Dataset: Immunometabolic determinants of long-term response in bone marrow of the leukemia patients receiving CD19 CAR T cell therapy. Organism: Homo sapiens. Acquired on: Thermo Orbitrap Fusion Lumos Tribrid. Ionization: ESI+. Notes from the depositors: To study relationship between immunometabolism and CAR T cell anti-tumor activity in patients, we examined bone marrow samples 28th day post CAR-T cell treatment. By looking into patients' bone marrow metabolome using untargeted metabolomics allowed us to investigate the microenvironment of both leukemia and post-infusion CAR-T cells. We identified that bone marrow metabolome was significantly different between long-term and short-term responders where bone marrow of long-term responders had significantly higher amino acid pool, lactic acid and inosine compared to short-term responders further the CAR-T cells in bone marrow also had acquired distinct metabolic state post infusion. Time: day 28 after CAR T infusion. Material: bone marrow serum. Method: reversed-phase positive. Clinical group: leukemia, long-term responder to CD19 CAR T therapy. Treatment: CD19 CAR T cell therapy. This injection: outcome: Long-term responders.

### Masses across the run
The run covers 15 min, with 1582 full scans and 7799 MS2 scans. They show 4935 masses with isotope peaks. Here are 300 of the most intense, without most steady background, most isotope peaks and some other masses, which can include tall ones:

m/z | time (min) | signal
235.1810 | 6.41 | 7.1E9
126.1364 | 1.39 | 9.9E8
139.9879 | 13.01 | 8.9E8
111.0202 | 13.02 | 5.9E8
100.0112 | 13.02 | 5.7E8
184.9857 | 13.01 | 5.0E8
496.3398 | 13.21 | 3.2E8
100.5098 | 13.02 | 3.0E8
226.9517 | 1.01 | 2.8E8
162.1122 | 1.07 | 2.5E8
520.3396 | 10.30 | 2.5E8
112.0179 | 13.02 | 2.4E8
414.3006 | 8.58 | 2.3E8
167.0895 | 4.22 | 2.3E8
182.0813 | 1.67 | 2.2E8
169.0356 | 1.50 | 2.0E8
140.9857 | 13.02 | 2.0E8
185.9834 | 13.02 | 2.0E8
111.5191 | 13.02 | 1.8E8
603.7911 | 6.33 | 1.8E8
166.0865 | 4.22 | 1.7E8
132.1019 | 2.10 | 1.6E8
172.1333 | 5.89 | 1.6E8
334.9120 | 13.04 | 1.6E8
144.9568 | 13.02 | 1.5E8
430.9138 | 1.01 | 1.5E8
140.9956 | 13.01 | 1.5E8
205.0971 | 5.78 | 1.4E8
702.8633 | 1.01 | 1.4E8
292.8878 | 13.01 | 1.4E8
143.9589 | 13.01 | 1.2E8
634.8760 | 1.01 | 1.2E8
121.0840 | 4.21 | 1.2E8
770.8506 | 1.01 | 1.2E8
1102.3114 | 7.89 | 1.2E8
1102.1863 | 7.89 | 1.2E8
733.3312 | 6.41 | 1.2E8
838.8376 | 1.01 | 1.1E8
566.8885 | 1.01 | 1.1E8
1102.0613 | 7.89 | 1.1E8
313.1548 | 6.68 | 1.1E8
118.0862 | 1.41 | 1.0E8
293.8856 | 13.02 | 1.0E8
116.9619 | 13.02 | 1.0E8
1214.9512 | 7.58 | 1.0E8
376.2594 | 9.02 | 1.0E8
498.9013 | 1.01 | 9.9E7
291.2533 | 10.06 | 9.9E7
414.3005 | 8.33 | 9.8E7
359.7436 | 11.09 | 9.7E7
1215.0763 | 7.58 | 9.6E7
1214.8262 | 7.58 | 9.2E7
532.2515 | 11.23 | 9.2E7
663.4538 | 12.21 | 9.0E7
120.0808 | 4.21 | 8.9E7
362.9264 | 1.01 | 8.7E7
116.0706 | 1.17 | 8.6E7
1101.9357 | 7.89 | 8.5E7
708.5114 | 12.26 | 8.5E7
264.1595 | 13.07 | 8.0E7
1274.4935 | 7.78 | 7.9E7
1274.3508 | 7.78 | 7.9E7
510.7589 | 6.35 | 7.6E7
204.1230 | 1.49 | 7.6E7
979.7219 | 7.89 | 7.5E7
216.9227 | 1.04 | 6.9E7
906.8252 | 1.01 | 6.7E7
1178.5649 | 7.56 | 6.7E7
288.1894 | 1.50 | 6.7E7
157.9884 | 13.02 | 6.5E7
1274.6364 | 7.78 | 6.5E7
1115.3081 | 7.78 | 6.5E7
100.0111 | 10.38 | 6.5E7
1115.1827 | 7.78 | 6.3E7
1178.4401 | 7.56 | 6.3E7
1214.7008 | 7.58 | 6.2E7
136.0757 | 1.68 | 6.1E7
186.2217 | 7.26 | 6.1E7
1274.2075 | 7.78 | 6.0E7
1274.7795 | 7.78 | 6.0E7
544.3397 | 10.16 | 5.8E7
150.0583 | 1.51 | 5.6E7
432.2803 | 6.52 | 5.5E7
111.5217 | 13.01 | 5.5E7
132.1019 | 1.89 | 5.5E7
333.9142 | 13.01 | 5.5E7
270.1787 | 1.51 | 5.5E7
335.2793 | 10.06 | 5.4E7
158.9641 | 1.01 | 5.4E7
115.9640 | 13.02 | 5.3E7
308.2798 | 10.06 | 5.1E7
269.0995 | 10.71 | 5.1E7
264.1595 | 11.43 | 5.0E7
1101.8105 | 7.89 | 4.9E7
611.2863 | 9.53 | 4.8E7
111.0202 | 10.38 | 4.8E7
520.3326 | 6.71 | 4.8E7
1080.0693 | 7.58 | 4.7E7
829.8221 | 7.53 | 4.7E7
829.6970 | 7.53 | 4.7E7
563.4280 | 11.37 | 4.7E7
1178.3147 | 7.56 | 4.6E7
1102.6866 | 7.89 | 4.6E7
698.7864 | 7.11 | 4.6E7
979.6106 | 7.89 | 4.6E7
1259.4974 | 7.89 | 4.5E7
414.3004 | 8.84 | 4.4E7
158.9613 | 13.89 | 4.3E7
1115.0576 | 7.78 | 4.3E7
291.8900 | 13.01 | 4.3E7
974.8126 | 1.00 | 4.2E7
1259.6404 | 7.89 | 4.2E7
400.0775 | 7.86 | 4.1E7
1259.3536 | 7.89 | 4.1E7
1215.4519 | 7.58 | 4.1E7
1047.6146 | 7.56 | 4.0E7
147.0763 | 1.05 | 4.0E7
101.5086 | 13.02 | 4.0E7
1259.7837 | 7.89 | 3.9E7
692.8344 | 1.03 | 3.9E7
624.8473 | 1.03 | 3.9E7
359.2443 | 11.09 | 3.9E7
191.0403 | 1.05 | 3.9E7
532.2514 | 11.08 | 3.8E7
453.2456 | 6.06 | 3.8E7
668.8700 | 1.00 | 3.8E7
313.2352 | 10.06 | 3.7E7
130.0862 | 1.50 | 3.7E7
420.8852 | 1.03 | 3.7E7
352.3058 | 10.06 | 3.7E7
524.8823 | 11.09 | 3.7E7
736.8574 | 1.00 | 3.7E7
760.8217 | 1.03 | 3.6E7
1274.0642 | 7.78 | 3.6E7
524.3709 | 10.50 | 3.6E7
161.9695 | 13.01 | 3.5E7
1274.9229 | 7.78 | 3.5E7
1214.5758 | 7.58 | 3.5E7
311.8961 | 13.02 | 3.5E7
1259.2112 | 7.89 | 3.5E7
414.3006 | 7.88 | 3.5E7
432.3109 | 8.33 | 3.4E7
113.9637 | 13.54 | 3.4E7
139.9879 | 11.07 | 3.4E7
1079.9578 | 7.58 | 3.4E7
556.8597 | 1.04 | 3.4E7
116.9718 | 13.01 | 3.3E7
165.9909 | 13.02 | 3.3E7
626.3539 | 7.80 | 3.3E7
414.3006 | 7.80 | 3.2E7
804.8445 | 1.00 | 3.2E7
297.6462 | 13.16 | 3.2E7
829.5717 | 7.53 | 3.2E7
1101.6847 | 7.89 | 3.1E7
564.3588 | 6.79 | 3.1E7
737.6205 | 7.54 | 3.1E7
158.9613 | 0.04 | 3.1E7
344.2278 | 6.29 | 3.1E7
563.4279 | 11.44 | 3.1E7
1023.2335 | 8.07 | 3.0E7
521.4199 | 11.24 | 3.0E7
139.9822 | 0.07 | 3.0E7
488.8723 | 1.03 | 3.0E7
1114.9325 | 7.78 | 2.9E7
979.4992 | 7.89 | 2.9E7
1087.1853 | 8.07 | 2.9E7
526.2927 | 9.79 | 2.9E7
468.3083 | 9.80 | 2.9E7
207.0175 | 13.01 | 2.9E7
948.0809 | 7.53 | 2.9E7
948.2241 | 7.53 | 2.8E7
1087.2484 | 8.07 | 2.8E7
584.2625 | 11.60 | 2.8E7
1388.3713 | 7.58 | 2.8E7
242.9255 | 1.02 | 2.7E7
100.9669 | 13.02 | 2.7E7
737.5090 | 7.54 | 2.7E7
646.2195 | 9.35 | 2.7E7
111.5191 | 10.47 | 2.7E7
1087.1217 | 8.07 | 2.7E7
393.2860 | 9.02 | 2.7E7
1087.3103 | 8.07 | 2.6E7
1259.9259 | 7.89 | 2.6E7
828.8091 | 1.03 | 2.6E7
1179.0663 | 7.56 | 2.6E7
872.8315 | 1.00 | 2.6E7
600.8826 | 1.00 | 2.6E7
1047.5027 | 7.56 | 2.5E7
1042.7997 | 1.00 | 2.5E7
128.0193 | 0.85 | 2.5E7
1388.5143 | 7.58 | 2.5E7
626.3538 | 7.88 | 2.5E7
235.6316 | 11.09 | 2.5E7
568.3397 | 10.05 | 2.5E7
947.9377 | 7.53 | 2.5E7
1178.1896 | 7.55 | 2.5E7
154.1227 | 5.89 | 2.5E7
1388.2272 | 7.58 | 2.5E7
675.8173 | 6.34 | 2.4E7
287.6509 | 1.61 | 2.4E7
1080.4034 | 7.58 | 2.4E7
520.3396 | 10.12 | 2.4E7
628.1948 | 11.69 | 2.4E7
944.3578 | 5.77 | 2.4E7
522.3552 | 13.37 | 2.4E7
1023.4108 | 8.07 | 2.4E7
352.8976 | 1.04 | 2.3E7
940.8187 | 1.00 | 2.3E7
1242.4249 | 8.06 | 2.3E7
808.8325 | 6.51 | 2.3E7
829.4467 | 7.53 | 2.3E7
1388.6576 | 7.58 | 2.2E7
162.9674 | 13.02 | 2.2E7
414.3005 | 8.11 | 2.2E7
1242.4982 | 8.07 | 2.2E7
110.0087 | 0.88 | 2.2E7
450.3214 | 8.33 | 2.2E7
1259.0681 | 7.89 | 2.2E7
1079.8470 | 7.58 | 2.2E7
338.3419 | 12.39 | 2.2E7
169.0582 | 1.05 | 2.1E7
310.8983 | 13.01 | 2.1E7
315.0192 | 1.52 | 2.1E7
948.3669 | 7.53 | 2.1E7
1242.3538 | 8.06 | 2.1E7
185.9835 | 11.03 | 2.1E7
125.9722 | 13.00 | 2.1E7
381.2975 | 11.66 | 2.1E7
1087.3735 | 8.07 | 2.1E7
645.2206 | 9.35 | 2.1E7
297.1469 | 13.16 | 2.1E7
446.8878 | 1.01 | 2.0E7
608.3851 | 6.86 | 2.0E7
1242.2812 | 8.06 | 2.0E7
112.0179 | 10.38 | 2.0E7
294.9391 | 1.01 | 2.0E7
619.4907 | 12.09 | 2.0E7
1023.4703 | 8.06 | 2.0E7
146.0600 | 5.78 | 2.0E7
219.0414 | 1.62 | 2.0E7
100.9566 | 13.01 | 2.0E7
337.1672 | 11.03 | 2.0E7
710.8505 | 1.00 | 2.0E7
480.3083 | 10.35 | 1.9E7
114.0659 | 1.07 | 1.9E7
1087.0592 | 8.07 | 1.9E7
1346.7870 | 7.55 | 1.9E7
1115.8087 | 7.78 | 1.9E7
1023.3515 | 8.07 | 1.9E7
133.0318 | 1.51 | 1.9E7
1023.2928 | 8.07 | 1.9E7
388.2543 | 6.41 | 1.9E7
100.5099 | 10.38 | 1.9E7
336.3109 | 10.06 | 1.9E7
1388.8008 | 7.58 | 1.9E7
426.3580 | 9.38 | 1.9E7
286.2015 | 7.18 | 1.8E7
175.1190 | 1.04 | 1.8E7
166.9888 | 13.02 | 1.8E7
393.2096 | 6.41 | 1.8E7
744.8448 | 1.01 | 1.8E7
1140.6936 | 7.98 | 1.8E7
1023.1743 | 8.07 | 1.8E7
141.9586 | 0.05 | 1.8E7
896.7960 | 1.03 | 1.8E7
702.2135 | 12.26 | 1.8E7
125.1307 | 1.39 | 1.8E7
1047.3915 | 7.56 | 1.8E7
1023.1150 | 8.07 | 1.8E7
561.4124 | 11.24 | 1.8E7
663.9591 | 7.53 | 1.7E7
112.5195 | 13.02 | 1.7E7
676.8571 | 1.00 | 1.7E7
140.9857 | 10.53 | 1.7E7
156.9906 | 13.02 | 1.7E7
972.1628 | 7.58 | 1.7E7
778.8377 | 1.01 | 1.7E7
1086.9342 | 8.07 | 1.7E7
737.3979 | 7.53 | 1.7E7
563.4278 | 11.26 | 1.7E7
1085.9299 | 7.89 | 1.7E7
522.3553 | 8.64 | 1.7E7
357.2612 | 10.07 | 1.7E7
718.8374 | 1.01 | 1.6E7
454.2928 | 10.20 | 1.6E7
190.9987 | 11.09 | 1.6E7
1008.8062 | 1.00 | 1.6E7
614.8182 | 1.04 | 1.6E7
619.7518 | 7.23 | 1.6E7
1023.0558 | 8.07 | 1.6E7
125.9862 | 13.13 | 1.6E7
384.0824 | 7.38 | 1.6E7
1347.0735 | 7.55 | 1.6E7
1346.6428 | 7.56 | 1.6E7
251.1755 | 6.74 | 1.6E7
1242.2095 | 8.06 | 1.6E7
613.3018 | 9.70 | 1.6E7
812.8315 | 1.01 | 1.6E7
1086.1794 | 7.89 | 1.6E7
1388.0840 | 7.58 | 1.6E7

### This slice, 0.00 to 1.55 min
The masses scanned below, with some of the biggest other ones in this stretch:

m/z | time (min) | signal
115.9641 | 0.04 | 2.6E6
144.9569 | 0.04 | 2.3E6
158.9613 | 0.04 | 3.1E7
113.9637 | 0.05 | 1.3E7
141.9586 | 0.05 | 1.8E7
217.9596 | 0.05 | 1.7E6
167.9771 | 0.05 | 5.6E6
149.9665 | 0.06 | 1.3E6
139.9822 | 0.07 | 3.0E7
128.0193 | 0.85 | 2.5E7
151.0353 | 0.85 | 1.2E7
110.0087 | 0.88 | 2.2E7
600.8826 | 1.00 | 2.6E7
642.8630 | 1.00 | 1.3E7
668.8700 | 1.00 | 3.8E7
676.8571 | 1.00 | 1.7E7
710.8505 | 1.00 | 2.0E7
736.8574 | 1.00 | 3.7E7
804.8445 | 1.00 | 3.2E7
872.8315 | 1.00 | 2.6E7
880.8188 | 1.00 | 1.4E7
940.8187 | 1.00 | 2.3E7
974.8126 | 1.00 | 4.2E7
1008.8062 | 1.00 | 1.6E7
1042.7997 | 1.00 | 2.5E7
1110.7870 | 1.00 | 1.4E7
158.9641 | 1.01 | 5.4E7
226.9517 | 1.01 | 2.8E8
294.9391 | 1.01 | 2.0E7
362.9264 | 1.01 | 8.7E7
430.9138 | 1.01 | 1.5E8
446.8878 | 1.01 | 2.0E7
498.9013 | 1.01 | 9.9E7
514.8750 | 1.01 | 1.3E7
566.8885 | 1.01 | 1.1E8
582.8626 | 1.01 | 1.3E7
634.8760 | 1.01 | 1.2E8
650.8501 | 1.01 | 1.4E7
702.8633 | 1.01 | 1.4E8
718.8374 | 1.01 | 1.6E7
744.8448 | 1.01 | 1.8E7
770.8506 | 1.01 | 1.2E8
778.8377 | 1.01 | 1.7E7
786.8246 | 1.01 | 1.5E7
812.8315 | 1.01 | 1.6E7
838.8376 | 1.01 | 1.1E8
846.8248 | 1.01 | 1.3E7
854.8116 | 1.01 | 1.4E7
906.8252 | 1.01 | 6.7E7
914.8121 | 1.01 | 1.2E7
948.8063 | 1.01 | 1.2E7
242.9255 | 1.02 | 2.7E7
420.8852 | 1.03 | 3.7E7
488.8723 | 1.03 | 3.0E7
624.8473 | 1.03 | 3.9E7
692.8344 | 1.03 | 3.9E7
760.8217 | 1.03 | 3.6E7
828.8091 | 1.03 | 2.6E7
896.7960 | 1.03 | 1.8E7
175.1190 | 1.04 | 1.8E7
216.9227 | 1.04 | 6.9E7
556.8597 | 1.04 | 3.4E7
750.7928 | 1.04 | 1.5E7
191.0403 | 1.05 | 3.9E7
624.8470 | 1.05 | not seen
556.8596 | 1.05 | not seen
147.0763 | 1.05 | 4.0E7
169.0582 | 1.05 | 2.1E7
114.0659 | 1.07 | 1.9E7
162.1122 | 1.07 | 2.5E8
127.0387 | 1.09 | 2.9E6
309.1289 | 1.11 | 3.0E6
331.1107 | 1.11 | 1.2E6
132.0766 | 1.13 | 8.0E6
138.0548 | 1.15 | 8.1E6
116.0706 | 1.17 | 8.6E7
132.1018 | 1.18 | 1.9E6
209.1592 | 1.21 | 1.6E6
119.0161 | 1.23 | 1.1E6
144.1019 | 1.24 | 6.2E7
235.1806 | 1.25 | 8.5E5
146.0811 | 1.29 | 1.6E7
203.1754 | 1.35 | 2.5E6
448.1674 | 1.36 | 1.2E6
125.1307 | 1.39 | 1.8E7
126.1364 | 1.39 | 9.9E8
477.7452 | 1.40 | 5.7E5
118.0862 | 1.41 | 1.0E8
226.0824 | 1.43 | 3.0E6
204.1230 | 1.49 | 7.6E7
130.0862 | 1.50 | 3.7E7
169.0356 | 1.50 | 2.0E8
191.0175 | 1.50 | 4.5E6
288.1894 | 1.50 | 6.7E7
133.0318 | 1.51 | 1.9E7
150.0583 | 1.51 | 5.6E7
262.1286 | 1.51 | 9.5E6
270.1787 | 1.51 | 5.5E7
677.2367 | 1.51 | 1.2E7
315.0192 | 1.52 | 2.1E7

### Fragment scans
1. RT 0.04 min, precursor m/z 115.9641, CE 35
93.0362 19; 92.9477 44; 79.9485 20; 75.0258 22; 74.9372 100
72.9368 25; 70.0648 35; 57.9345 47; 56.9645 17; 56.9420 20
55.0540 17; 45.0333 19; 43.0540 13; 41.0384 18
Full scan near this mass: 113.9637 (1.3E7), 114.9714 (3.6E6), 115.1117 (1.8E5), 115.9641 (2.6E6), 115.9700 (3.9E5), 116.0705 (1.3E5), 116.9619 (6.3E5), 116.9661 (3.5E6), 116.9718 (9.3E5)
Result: Unassigned.

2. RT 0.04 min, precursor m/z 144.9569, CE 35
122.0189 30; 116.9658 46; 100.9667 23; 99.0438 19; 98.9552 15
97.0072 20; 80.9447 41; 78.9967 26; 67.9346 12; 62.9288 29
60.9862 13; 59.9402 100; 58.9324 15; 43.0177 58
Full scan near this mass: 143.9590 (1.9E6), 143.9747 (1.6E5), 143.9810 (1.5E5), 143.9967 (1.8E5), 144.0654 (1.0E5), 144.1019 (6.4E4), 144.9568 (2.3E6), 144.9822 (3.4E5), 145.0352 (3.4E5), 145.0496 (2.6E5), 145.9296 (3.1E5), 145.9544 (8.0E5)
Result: Precursor loses CO2 to 100.9667.

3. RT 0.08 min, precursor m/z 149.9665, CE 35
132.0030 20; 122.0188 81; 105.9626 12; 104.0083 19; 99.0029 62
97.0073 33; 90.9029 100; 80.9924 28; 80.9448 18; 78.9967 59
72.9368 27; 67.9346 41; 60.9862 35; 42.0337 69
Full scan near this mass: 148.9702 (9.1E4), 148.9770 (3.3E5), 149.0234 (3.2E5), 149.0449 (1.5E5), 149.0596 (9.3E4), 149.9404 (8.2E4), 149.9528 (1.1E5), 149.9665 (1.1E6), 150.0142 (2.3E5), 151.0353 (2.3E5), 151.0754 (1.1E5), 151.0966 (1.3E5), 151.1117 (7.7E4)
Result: Unassigned.

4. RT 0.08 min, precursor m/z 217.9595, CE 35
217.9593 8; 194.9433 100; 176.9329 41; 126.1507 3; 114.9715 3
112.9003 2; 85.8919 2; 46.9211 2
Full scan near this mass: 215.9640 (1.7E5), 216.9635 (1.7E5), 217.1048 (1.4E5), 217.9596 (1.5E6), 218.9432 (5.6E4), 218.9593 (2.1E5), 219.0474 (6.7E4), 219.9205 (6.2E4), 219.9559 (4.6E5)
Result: Reads as inorganic or metal-containing ion. (p = 0.80)

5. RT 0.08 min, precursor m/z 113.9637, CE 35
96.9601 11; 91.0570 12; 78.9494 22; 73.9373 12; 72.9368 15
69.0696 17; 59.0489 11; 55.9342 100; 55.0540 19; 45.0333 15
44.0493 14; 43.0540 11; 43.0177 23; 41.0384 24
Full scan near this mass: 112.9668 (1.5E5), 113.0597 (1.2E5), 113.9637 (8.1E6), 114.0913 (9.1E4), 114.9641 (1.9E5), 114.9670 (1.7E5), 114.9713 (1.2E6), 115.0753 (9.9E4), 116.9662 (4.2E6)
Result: Probably not a sample metabolite as such: iron adduct ion, FeC2H4NO+. This scan alone may not settle the call. (p = 0.95)

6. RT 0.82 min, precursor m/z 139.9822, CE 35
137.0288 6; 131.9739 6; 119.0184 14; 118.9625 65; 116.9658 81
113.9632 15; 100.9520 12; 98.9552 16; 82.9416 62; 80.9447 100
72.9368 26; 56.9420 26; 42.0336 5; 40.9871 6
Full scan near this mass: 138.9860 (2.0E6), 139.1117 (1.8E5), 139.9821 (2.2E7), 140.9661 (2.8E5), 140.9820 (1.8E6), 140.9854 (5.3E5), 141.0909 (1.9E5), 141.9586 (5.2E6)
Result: Reads as inorganic or metal-containing ion. (p = 0.80)

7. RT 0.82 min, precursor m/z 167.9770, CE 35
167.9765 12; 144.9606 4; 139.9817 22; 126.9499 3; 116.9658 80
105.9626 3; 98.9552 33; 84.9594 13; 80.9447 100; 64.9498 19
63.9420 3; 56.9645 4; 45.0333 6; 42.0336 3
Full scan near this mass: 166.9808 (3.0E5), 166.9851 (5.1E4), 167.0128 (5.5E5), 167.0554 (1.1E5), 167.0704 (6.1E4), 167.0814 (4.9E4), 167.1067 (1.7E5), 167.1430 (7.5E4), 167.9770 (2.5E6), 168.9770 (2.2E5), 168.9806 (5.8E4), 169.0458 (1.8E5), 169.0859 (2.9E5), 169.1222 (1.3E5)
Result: Reads as inorganic or metal-containing ion. (p = 0.80)

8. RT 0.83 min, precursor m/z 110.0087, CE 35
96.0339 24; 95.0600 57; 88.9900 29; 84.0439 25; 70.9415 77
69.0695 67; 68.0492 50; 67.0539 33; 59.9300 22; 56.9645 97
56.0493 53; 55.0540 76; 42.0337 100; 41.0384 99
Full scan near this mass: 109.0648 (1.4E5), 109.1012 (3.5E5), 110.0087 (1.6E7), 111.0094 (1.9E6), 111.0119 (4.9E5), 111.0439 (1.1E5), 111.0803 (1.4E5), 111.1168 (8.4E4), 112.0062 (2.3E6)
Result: No annotation.

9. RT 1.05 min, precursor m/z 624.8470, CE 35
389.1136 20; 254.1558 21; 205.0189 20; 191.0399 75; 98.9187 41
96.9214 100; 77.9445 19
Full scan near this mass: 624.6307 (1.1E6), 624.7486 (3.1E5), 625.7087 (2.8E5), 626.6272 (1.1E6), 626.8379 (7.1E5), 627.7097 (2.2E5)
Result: Reads as inorganic or metal-containing ion. This scan alone may not settle the call. (p = 0.78)

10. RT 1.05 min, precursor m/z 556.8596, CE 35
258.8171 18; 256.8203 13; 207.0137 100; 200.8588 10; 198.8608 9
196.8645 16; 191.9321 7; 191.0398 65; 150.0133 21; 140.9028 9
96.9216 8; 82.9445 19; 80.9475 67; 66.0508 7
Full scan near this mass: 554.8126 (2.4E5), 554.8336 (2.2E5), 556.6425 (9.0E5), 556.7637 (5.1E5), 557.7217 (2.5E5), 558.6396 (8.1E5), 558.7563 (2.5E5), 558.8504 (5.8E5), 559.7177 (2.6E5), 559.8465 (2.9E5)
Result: Reads as inorganic or metal-containing ion. This scan alone may not settle the call. (p = 0.78)

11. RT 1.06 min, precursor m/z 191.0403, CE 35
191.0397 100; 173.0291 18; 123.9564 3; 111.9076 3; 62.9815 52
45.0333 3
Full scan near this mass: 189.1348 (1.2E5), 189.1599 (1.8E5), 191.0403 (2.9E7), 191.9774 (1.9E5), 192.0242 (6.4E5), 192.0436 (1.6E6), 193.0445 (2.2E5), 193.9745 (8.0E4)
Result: Reads as inorganic or metal-containing ion. (p = 0.65)

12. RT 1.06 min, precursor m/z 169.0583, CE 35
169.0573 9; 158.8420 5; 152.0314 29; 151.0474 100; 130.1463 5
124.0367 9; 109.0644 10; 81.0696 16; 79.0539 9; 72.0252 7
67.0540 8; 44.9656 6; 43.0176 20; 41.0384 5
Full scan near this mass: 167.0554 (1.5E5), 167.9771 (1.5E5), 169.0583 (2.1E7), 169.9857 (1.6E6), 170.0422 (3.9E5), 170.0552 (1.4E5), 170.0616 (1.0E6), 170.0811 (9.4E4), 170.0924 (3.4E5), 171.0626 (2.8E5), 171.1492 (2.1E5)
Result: Likely Glutamine, NC(=O)CCC(N)C(=O)O (C5H10N2O3, [M+Na]+). (p = 0.86).
Peak formulas, by exact mass: 41.0384: C3H5+ (loss of C2H5N2NaO3); 43.0176: C2H3O+ (loss of C3H7N2NaO2); 67.0540: C5H7+ (loss of H3N2NaO3); 124.0367: C4H7NNaO2+ (loss of CH3NO); 151.0474: C5H8N2NaO2+ (loss of H2O); 152.0314: C5H7NNaO3+ (loss of NH3); 169.0573: precursor
Ranked candidates for C5H10N2O3 [M+Na]+: Glutamine, NC(=O)CCC(N)C(=O)O, p=0.86; something else, p=0.14

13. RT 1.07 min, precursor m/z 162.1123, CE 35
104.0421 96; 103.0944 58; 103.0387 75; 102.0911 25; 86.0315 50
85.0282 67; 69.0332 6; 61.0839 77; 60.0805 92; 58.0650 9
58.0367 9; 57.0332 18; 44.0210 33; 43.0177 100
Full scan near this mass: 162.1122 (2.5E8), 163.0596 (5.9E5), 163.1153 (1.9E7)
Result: The ion is C7H16NO3+. (p = 1.00).
Peak formulas, by exact mass: 43.0177: C2H3O+ (loss of C5H13NO2); 57.0332: C3H5O+ (loss of C4H11NO2); 58.0650: C3H8N+ (loss of C4H8O3); 60.0805: C3H10N+ (loss of C4H6O3); 69.0332: C4H5O+; 85.0282: C4H5O2+; 102.0911: C5H12NO+ (loss of C2H4O2); 103.0387: C4H7O3+ (loss of C3H9N)

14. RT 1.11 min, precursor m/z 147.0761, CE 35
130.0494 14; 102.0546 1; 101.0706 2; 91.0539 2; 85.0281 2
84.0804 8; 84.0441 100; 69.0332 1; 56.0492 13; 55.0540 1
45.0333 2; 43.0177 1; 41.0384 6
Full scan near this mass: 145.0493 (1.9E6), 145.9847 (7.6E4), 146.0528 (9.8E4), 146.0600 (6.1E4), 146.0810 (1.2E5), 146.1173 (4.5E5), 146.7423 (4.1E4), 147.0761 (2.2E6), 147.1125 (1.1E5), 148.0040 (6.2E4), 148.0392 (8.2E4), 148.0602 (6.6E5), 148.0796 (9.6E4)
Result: Appears at about the same time as scan 12, and the two masses fit one molecule, C5H10N2O3, as [M+Na]+ there and [M+H]+ here. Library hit: Glutamine; C5H10N2O3; [M+H]+; N=C(O)CCC(N)C(=O)O.
Peak formulas, by exact mass: 56.0492: C3H6N+ (loss of C2H5NO3); 84.0441: C4H6NO+ (loss of CH5NO2); 85.0281: C4H5O2+ (loss of CH6N2O); 101.0706: C4H9N2O+ (loss of CH2O2); 102.0546: C4H8NO2+ (loss of CH3NO); 130.0494: C5H8NO3+ (loss of NH3)

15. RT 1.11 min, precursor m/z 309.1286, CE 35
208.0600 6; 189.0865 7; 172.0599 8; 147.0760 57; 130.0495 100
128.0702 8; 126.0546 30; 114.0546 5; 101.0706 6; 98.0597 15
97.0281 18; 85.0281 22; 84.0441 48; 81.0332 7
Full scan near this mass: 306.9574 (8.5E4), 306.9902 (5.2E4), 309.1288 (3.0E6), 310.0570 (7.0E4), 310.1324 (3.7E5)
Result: C11H21N2O8+; most likely C11H20N2O8 as [M+H]+. No structure assigned. (p = 0.98).
Peak formulas, by exact mass: 81.0332: C5H5O+; 84.0441: C4H6NO+; 85.0281: C4H5O2+; 97.0281: C5H5O2+; 98.0597: C5H8NO+; 101.0706: C4H9N2O+; 114.0546: C5H8NO2+ (loss of C6H13NO6); 126.0546: C6H8NO2+ (loss of C5H13NO6); 128.0702: C6H10NO2+ (loss of C5H11NO6); 130.0495: C5H8NO3+ (loss of C6H13NO5); 147.0760: C5H11N2O3+ (loss of C6H10O5); 172.0599: C7H10NO4+ (loss of C4H11NO4); 189.0865: C7H13N2O4+ (loss of C4H8O4); 208.0600: C10H10NO4+
Ranked candidates for C11H20N2O8 [M+H]+: NC(=O)CCC(NCC1(O)OCC(O)C(O)C1O)C(=O)O, p=0.12; NC(=O)CCC(NCC(=O)C(O)C(O)C(O)CO)C(=O)O, p=0.10; NC(=O)CCC(NC(C=O)C(O)C(O)C(O)CO)C(=O)O (in silico), p=0.09; NC(=O)CCC(NC1OC(CO)C(O)C(O)C1O)C(=O)O, p=0.05; something else, p=0.64

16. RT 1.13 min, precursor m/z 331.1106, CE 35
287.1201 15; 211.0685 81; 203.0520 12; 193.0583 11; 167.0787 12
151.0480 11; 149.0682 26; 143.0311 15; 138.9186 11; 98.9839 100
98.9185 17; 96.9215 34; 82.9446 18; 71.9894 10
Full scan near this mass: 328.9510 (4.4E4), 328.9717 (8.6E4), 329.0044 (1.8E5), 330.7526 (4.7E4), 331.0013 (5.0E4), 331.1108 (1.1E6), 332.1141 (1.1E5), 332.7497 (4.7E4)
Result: Comes out with scan 15, and the two masses fit one molecule, C11H20N2O8, as [M+H]+ there and [M+Na]+ here. So this ion is probably C11H20N2NaO8+.
Peak formulas, by exact mass: 143.0311: C4H8NaO4+ (loss of C7H12N2O4); 149.0682: C6H10N2NaO+ (loss of C5H10O7); 151.0480: C5H8N2NaO2+ (loss of C6H12O6); 167.0787: C6H12N2NaO2+ (loss of C5H8O6); 193.0583: C7H10N2NaO3+ (loss of C4H10O5); 203.0520: C6H12NaO6+ (loss of C5H8N2O2); 211.0685: C7H12N2NaO4+ (loss of C4H8O4); 287.1201: C10H20N2NaO6+ (loss of CO2)

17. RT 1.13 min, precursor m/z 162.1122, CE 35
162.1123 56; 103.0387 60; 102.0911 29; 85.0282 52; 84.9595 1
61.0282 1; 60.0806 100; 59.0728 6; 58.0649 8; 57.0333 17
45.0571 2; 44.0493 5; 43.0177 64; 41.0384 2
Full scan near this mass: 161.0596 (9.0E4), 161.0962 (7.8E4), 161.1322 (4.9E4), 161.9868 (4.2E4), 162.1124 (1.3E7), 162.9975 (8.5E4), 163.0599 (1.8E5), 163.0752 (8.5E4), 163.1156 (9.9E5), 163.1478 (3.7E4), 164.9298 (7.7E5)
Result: The ion is C7H16NO3+. (p = 1.00).
Peak formulas, by exact mass: 43.0177: C2H3O+ (loss of C5H13NO2); 44.0493: C2H6N+ (loss of C5H10O3); 57.0333: C3H5O+ (loss of C4H11NO2); 58.0649: C3H8N+ (loss of C4H8O3); 60.0806: C3H10N+ (loss of C4H6O3); 85.0282: C4H5O2+; 102.0911: C5H12NO+ (loss of C2H4O2); 103.0387: C4H7O3+ (loss of C3H9N); 162.1123: precursor

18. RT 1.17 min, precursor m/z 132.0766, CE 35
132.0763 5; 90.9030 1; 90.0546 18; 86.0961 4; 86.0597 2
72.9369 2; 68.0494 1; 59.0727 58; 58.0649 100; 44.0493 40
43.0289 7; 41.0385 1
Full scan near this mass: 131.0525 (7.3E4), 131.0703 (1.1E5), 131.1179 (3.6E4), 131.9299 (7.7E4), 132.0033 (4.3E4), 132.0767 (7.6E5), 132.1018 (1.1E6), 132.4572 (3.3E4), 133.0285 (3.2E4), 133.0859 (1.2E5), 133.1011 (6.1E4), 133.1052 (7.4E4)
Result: Tentatively Creatine, CN(CC(=O)O)C(=N)N (C4H9N3O2, [M+H]+). (p = 0.57) Class: Carboxylic acids and derivatives. This scan alone may not settle the call. The spectrum may be mixed.
Peak formulas, by exact mass: 44.0493: C2H6N+ (loss of C2H4N2O2); 58.0649: C3H8N+ (loss of CH2N2O2); 90.0546: C3H8NO2+ (loss of CH2N2); 132.0763: precursor
Ranked candidates for C4H9N3O2 [M+H]+: Creatine, CN(CC(=O)O)C(=N)N, p=0.57; 2-carbamimidamidopropanoic acid, CC(NC(=N)N)C(=O)O, p=0.05; something else, p=0.38

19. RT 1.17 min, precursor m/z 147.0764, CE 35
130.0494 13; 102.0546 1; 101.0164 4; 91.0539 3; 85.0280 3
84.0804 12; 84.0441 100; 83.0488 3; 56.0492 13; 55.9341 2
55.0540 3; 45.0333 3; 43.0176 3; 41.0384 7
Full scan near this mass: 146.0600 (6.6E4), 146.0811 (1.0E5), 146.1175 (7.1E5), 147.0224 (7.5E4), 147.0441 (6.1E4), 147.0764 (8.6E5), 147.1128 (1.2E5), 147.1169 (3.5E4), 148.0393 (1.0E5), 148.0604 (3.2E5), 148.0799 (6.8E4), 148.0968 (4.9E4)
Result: Comes out with scan 12, and the two masses fit one molecule, C5H10N2O3, as [M+Na]+ there and [M+H]+ here. Neutral formula C5H10N2O3 ([M+H]+); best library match Glutamine, SMILES N=C(O)CCC(N)C(=O)O.
Peak formulas, by exact mass: 56.0492: C3H6N+ (loss of C2H5NO3); 84.0441: C4H6NO+ (loss of CH5NO2); 85.0280: C4H5O2+ (loss of CH6N2O); 102.0546: C4H8NO2+ (loss of CH3NO); 130.0494: C5H8NO3+ (loss of NH3)

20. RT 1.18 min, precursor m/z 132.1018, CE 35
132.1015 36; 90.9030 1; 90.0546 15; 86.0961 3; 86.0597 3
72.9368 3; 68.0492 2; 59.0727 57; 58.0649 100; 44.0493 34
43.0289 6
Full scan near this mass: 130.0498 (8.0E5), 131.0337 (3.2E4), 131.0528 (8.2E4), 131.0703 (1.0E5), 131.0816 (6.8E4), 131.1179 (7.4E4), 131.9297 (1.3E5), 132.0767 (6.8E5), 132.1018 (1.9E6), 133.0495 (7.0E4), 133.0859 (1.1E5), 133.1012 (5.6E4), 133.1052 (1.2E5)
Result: C6H14NO2+; most likely C6H13NO2 as [M+H]+. No structure assigned. (p = 0.79).
Peak formulas, by exact mass: 44.0493: C2H6N+ (loss of C4H8O2); 58.0649: C3H8N+ (loss of C3H6O2); 90.0546: C3H8NO2+ (loss of C3H6); 132.1015: precursor

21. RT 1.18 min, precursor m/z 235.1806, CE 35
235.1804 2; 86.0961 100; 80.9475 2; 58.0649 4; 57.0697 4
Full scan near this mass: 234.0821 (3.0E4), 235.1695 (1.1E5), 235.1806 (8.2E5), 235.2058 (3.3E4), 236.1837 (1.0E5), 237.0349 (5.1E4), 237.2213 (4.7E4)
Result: C14H23N2O+; most likely C14H22N2O as [M+H]+. No structure assigned. (p = 0.99).
Peak formulas, by exact mass: 57.0697: C4H9+ (loss of C10H14N2O); 86.0961: C5H12N+ (loss of C9H11NO); 235.1804: precursor

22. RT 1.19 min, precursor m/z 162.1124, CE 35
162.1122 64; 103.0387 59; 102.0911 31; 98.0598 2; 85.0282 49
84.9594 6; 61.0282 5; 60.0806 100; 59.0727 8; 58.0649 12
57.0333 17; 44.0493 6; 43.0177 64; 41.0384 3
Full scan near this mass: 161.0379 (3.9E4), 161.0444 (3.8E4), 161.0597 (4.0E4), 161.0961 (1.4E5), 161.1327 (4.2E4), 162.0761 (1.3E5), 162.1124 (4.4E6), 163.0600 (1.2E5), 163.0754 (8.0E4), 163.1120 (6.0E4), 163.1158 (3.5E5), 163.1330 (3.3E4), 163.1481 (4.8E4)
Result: The ion is C7H16NO3+. (p = 1.00).
Peak formulas, by exact mass: 43.0177: C2H3O+ (loss of C5H13NO2); 44.0493: C2H6N+ (loss of C5H10O3); 57.0333: C3H5O+ (loss of C4H11NO2); 58.0649: C3H8N+ (loss of C4H8O3); 60.0806: C3H10N+ (loss of C4H6O3); 61.0282: C2H5O2+ (loss of C5H11NO); 85.0282: C4H5O2+; 102.0911: C5H12NO+ (loss of C2H4O2); 103.0387: C4H7O3+ (loss of C3H9N); 162.1122: precursor

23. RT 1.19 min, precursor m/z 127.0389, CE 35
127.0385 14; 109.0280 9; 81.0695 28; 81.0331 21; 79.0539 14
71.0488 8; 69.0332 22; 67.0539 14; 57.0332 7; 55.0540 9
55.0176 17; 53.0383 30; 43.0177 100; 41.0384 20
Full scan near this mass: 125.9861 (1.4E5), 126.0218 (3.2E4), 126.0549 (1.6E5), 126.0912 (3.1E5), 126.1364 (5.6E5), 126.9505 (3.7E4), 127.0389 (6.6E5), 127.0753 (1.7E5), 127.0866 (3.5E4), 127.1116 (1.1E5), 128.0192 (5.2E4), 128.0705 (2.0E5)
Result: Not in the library, but it fragments like 4-hydroxy-3,5,6-trimethyl-2H-pyran-2-one (Cc1oc(=O)c(C)c(O)c1C) offset by -28.0313 = -C2H4. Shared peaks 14, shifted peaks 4. Likely C6H6O3, observed as [M+H]+. The scaffold is a hypothesis.
Peak formulas, by exact mass: 41.0384: C3H5+ (loss of C3H2O3); 43.0177: C2H3O+ (loss of C4H4O2); 53.0383: C4H5+ (loss of C2H2O3); 55.0176: C3H3O+ (loss of C3H4O2); 55.0540: C4H7+ (loss of C2O3); 57.0332: C3H5O+ (loss of C3H2O2); 69.0332: C4H5O+ (loss of C2H2O2); 71.0488: C4H7O+ (loss of C2O2); 81.0331: C5H5O+ (loss of CH2O2); 127.0385: precursor

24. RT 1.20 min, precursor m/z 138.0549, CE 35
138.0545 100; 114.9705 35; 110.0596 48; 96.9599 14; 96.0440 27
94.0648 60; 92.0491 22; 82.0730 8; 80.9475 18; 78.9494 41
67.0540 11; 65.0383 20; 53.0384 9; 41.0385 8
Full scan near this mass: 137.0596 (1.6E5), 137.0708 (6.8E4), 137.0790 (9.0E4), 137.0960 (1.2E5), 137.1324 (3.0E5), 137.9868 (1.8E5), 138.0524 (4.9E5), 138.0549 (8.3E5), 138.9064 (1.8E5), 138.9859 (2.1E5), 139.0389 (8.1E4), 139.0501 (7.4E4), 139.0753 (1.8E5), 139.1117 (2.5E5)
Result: The ion is C7H8NO2+. (p = 1.00). Class: Pyridines and derivatives.
Peak formulas, by exact mass: 41.0385: C3H5+ (loss of C4H3NO2); 53.0384: C4H5+ (loss of C3H3NO2); 65.0383: C5H5+ (loss of C2H3NO2); 67.0540: C5H7+ (loss of C2HNO2); 92.0491: C6H6N+ (loss of CH2O2); 94.0648: C6H8N+ (loss of CO2); 96.0440: C5H6NO+ (loss of C2H2O); 110.0596: C6H8NO+ (loss of CO); 138.0545: precursor

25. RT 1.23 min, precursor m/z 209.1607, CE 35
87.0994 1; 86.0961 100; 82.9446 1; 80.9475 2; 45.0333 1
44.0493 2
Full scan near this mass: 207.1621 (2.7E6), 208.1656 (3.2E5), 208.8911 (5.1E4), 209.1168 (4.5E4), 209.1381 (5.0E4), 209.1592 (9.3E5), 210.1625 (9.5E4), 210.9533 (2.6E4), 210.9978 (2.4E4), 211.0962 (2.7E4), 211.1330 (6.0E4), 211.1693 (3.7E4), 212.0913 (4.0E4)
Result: Fragments with one fitting formula: 86.0961 C5H12N+. Commonly read as 86.0961 (leucine or isoleucine immonium), though other structures fit. Formula candidates: C7H21N4O3+, score 0.58. Top candidate: [M+H]+ of C7H20N4O3.

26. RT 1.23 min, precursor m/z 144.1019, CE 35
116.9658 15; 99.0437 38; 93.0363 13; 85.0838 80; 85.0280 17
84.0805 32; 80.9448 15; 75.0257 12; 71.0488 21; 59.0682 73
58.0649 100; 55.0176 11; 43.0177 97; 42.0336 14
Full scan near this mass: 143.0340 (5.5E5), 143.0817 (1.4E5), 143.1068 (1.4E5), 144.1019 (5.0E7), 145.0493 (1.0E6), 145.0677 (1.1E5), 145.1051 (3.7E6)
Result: The ion is C7H14NO2+. (p = 0.91).
Peak formulas, by exact mass: 42.0336: C2H4N+ (loss of C5H10O2); 43.0177: C2H3O+ (loss of C5H11NO); 55.0176: C3H3O+ (loss of C4H11NO); 58.0649: C3H8N+ (loss of C4H6O2); 71.0488: C4H7O+ (loss of C3H7NO); 84.0805: C5H10N+ (loss of C2H4O2); 85.0280: C4H5O2+ (loss of C3H9N); 99.0437: C5H7O2+ (loss of C2H7N)

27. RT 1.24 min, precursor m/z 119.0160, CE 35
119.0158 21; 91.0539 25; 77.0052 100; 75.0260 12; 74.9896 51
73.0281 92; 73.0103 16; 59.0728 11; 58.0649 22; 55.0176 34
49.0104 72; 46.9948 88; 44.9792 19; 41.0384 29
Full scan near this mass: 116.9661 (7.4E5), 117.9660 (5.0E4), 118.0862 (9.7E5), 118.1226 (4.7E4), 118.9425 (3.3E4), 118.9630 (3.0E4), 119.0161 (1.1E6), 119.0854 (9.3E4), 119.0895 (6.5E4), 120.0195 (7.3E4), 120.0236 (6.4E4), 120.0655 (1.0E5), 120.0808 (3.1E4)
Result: Formula only (level 4): ion C4H7O2S+; adduct uncertain.
Peak formulas, by exact mass: 41.0384: C3H5+ (loss of CH2O2S); 44.9792: CHS+ (loss of C3H6O2); 46.9948: CH3S+ (loss of C3H4O2); 49.0104: CH5S+ (loss of C3H2O2); 55.0176: C3H3O+ (loss of CH4OS); 73.0103: C3H5S+ (loss of CH2O2); 73.0281: C3H5O2+ (loss of CH2S); 74.9896: C2H3OS+ (loss of C2H4O); 75.0260: C3H7S+ (loss of CO2); 77.0052: C2H5OS+ (loss of C2H2O); 119.0158: precursor

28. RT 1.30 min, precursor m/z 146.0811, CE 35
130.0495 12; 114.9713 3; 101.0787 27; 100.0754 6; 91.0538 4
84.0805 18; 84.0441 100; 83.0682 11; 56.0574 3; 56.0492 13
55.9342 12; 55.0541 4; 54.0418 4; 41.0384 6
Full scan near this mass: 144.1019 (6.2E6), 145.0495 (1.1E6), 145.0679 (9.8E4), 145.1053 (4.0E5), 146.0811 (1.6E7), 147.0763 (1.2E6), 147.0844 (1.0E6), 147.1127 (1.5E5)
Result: C6H12NO3+; most likely C6H11NO3 as [M+H]+. No structure assigned. (p = 0.81).
Peak formulas, by exact mass: 41.0384: C3H5+ (loss of C3H7NO3); 55.0541: C4H7+ (loss of C2H5NO3); 56.0492: C3H6N+ (loss of C3H6O3); 84.0441: C4H6NO+ (loss of C2H6O2); 84.0805: C5H10N+ (loss of CH2O3); 100.0754: C5H10NO+ (loss of CH2O2); 130.0495: C5H8NO3+ (loss of CH4)

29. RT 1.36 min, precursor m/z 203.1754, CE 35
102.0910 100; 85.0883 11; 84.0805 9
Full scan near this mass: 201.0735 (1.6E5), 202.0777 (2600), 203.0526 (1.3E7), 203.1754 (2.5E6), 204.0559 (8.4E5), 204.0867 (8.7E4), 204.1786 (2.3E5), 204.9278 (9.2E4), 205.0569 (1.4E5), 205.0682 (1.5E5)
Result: The ion is C10H23N2O2+. (p = 0.96).
Peak formulas, by exact mass: 84.0805: C5H10N+ (loss of C5H13NO2); 102.0910: C5H12NO+ (loss of C5H11NO)

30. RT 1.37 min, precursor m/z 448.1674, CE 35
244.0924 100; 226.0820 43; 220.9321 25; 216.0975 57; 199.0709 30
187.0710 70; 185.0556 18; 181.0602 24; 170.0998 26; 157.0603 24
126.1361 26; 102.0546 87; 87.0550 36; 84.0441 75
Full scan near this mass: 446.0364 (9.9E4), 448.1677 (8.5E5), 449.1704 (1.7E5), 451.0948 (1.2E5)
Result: C16H26N5O10+; most likely C16H25N5O10 as [M+H]+. No structure assigned. (p = 0.99).
Peak formulas, by exact mass: 84.0441: C4H6NO+; 87.0550: C3H7N2O+; 102.0546: C4H8NO2+; 157.0603: C6H9N2O3+; 181.0602: C8H9N2O3+; 185.0556: C7H9N2O4+; 187.0710: C7H11N2O4+; 199.0709: C8H11N2O4+; 216.0975: C8H14N3O4+; 226.0820: C9H12N3O4+; 244.0924: C9H14N3O5+
Ranked candidates for C16H25N5O10 [M+H]+: NC(=O)CC(N)C(=O)NC(CCC(=O)O)C(=O)NC(CCC(=O)O)C(=O)NCC(=O)O (in silico), p=0.17; something else, p=0.83

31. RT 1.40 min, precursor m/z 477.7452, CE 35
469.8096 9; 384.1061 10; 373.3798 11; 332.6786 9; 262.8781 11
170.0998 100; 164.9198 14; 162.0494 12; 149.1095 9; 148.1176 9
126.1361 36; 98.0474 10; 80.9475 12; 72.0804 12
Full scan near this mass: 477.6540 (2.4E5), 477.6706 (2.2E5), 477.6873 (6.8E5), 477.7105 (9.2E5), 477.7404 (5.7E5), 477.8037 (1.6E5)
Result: Fragments with one fitting formula: 72.0804 C4H10N+.

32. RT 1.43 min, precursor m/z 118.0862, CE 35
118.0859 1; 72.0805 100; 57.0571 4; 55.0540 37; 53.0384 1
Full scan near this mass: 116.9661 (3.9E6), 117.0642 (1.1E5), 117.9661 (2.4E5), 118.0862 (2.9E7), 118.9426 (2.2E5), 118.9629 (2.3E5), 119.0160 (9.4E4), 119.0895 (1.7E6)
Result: The ion is C5H12NO2+. (p = 1.00).
Peak formulas, by exact mass: 55.0540: C4H7+ (loss of CH5NO2); 72.0805: C4H10N+ (loss of CH2O2); 118.0859: precursor

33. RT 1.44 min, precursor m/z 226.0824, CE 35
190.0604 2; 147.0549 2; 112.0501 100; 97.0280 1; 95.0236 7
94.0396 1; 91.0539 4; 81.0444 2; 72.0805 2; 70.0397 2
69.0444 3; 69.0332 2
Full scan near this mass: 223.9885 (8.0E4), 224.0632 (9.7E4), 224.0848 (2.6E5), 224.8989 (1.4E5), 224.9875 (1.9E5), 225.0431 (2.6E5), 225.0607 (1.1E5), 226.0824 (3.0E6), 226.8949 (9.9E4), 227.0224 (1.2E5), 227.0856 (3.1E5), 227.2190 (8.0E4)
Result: The ion is C9H12N3O4+. (p = 1.00).
Peak formulas, by exact mass: 91.0539: C7H7+ (loss of C2H5N3O4); 95.0236: C4H3N2O+ (loss of C5H9NO3); 112.0501: C4H6N3O+ (loss of C5H6O3)
Ranked candidates for C9H11N3O4 [M+H]+: 3'-deoxy-3',4'-didehydro-cytidine, Nc1ccn(C2OC(CO)=CC2O)c(=O)n1, p=0.16; Ancitabine, N=c1ccn2c(n1)OC1C(O)C(CO)OC12, p=0.15; Nc1ccn(C2CC(O)C(C=O)O2)c(=O)n1, p=0.11; something else, p=0.58

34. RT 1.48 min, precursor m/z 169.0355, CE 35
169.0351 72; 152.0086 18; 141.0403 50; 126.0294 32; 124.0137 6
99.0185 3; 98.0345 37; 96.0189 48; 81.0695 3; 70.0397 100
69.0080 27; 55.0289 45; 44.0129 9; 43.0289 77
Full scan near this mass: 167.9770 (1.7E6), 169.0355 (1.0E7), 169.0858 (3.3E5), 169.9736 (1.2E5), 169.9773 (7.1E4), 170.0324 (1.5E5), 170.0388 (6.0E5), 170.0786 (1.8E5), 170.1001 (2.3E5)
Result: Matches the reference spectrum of Uric acid. Formula C5H4N4O3, ion [M+H]+, structure Oc1nc(O)c2nc(O)[nH]c2n1.
Peak formulas, by exact mass: 44.0129: CH2NO+ (loss of C4H3N3O2); 55.0289: C2H3N2+ (loss of C3H2N2O3); 69.0080: C2HN2O+ (loss of C3H4N2O2); 96.0189: C3H2N3O+ (loss of C2H3NO2); 98.0345: C3H4N3O+ (loss of C2HNO2); 124.0137: C4H2N3O2+ (loss of CH3NO); 126.0294: C4H4N3O2+ (loss of HNCO); 141.0403: C4H5N4O2+ (loss of CO); 169.0351: precursor

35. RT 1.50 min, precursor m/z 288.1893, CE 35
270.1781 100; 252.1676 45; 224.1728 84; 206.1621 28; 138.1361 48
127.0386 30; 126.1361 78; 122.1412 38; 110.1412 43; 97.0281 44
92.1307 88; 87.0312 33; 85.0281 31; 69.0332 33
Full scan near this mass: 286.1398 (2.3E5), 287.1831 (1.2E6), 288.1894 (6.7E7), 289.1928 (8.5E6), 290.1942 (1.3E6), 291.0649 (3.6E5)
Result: Precursor loses H2O to 270.1781, 2 H2O to 252.1676, CH2O2 + H2O to 224.1728, C6H10O5 to 126.1361. Fragments with one fitting formula: 85.0281 C4H5O2+, 69.0332 C4H5O+.

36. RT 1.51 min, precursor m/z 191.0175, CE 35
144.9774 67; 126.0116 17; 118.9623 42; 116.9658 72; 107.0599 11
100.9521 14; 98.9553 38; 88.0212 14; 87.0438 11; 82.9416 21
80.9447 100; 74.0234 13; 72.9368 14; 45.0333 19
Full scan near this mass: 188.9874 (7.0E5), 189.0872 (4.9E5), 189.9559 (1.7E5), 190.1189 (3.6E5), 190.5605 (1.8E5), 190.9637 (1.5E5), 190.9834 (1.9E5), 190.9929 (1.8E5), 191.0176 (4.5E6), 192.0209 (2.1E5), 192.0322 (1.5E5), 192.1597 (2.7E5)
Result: Comes out with scan 34, and together they fit one molecule, C5H4N4O3, as [M+H]+ there and [M+Na]+ here. That would make the ion C5H4N4NaO3+.

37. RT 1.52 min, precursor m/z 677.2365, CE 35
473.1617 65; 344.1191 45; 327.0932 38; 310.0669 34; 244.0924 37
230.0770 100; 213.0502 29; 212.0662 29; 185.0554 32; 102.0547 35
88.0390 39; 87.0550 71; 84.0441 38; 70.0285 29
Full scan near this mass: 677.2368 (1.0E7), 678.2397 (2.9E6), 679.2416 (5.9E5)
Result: Fragments with one fitting formula: 102.0547 C4H8NO2+, 88.0390 C3H6NO2+, 87.0550 C3H7N2O+, 84.0441 C4H6NO+, 70.0285 C3H4NO+. Commonly read as 84.0441 (glutamate or glutamine fragment), though other structures fit.

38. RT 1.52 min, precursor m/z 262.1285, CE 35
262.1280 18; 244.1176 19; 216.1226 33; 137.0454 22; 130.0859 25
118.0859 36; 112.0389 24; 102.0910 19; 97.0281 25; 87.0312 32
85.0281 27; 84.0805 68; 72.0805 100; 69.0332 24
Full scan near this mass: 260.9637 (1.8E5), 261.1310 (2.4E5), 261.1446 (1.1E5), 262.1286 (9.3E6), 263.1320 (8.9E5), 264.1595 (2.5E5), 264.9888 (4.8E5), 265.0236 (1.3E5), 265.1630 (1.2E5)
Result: The ion is C11H20NO6+. (p = 1.00).
Peak formulas, by exact mass: 69.0332: C4H5O+ (loss of C7H15NO5); 72.0805: C4H10N+ (loss of C7H10O6); 84.0805: C5H10N+ (loss of C6H10O6); 85.0281: C4H5O2+ (loss of C7H15NO4); 97.0281: C5H5O2+ (loss of C6H15NO4); 102.0910: C5H12NO+ (loss of C6H8O5); 112.0389: C5H6NO2+ (loss of C6H14O4); 118.0859: C5H12NO2+ (loss of C6H8O4); 130.0859: C6H12NO2+ (loss of C5H8O4); 216.1226: C10H18NO4+ (loss of CH2O2); 244.1176: C11H18NO5+ (loss of H2O); 262.1280: precursor

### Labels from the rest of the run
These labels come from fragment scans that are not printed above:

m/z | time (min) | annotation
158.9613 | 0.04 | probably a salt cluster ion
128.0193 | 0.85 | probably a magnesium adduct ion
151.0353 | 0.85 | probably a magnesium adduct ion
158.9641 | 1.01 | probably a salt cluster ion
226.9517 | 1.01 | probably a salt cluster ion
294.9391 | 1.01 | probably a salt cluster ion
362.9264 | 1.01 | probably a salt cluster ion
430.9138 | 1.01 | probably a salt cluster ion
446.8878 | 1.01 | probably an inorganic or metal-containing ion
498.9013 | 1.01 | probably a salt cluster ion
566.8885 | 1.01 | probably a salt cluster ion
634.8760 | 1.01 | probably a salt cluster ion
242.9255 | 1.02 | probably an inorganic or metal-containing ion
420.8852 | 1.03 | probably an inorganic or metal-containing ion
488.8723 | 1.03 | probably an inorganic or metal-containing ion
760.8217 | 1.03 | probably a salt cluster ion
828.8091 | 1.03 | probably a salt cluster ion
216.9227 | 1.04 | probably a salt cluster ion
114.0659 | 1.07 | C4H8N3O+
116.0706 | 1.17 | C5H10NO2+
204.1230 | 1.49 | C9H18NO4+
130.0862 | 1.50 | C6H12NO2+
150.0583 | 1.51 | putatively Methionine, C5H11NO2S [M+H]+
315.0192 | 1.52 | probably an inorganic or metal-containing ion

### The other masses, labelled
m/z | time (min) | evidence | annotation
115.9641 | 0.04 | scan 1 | not assigned
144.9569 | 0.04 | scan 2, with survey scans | probably an isotope peak of 141.9586
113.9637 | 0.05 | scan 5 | probably an iron adduct ion
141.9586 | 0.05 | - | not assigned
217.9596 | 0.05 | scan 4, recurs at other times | probably an inorganic or metal-containing ion (perhaps background, or a peak's tail)
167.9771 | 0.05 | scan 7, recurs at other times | probably an inorganic or metal-containing ion (perhaps background, or a peak's tail)
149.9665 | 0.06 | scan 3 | not assigned
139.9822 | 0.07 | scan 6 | probably an inorganic or metal-containing ion
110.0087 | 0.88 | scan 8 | not assigned
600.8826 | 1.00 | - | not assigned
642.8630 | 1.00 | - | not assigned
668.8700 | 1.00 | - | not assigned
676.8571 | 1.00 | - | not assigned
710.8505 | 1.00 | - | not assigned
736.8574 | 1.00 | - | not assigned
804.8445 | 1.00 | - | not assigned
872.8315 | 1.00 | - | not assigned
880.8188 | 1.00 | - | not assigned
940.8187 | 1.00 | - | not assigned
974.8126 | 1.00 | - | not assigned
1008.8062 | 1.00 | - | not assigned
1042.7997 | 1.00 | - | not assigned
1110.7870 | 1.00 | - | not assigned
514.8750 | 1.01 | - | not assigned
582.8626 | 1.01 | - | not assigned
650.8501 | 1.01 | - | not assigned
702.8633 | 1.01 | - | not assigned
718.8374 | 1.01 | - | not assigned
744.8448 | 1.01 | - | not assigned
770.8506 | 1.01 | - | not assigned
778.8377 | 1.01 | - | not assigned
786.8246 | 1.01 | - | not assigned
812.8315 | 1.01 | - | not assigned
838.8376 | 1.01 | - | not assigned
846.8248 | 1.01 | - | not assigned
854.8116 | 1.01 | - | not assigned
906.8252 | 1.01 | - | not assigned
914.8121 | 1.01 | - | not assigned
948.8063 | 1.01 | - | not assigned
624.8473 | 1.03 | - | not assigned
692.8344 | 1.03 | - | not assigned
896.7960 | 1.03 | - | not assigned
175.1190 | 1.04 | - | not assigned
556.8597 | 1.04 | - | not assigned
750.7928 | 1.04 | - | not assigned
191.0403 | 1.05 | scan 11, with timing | probably [M+2Na-H]+ of the molecule that gives 147.0763 (putatively Glutamine)
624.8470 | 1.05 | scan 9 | probably an inorganic or metal-containing ion (not in the survey scan, so doubtful)
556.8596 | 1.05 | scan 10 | probably an inorganic or metal-containing ion (not in the survey scan, so doubtful)
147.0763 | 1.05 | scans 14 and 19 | putatively Glutamine, C5H10N2O3 [M+H]+
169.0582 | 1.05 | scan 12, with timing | probably [M+Na]+ of the molecule that gives 147.0763 (putatively Glutamine)
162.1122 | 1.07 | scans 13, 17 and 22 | C7H16NO3+
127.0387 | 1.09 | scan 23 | probably C6H6O3 [M+H]+
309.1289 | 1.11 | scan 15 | probably C11H20N2O8 [M+H]+
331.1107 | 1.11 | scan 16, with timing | probably [M+Na]+ of the molecule that gives 309.1289 (C11H20N2O8)
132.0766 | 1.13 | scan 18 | tentatively Creatine, C4H9N3O2 [M+H]+ (the spectrum may be mixed)
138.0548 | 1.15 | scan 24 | C7H8NO2+
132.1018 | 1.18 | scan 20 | probably C6H13NO2 [M+H]+
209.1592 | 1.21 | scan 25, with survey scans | probably an isotope peak of 207.1621
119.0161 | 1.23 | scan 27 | C4H7O2S+
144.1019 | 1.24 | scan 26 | C7H14NO2+
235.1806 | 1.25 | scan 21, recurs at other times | probably C14H22N2O [M+H]+ (perhaps background, or a peak's tail)
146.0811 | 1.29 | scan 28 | probably C6H11NO3 [M+H]+
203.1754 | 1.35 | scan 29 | C10H23N2O2+
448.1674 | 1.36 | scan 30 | probably C16H25N5O10 [M+H]+
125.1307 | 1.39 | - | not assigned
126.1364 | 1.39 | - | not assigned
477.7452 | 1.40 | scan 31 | not assigned
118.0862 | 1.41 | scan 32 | C5H12NO2+
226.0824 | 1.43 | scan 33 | C9H12N3O4+
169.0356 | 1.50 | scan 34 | putatively Uric acid, C5H4N4O3 [M+H]+
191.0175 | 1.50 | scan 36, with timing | probably [M+Na]+ of the molecule that gives 169.0356 (putatively Uric acid)
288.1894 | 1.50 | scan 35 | not assigned
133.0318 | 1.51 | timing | probably [M+H-NH3]+ of the molecule that gives 150.0583 (putatively Methionine)
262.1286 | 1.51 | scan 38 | C11H20NO6+
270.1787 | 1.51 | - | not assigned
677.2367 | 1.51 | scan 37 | not assigned

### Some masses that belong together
- At 1.05 min, 3 masses probably come from one molecule, putatively Glutamine (C5H10N2O3): 147.0763 [M+H]+, 169.0582 [M+Na]+ and 191.0403 [M+2Na-H]+.
- At 1.11 min, 2 masses probably come from one molecule, C11H20N2O8: 309.1289 [M+H]+ and 331.1107 [M+Na]+.
- At 1.50 min, 2 masses probably come from one molecule, putatively Uric acid (C5H4N4O3): 169.0356 [M+H]+ and 191.0175 [M+Na]+.
- At 1.51 min, 2 masses probably come from one molecule, putatively Methionine (C5H11NO2S): 150.0583 [M+H]+ and 133.0318 [M+H-NH3]+.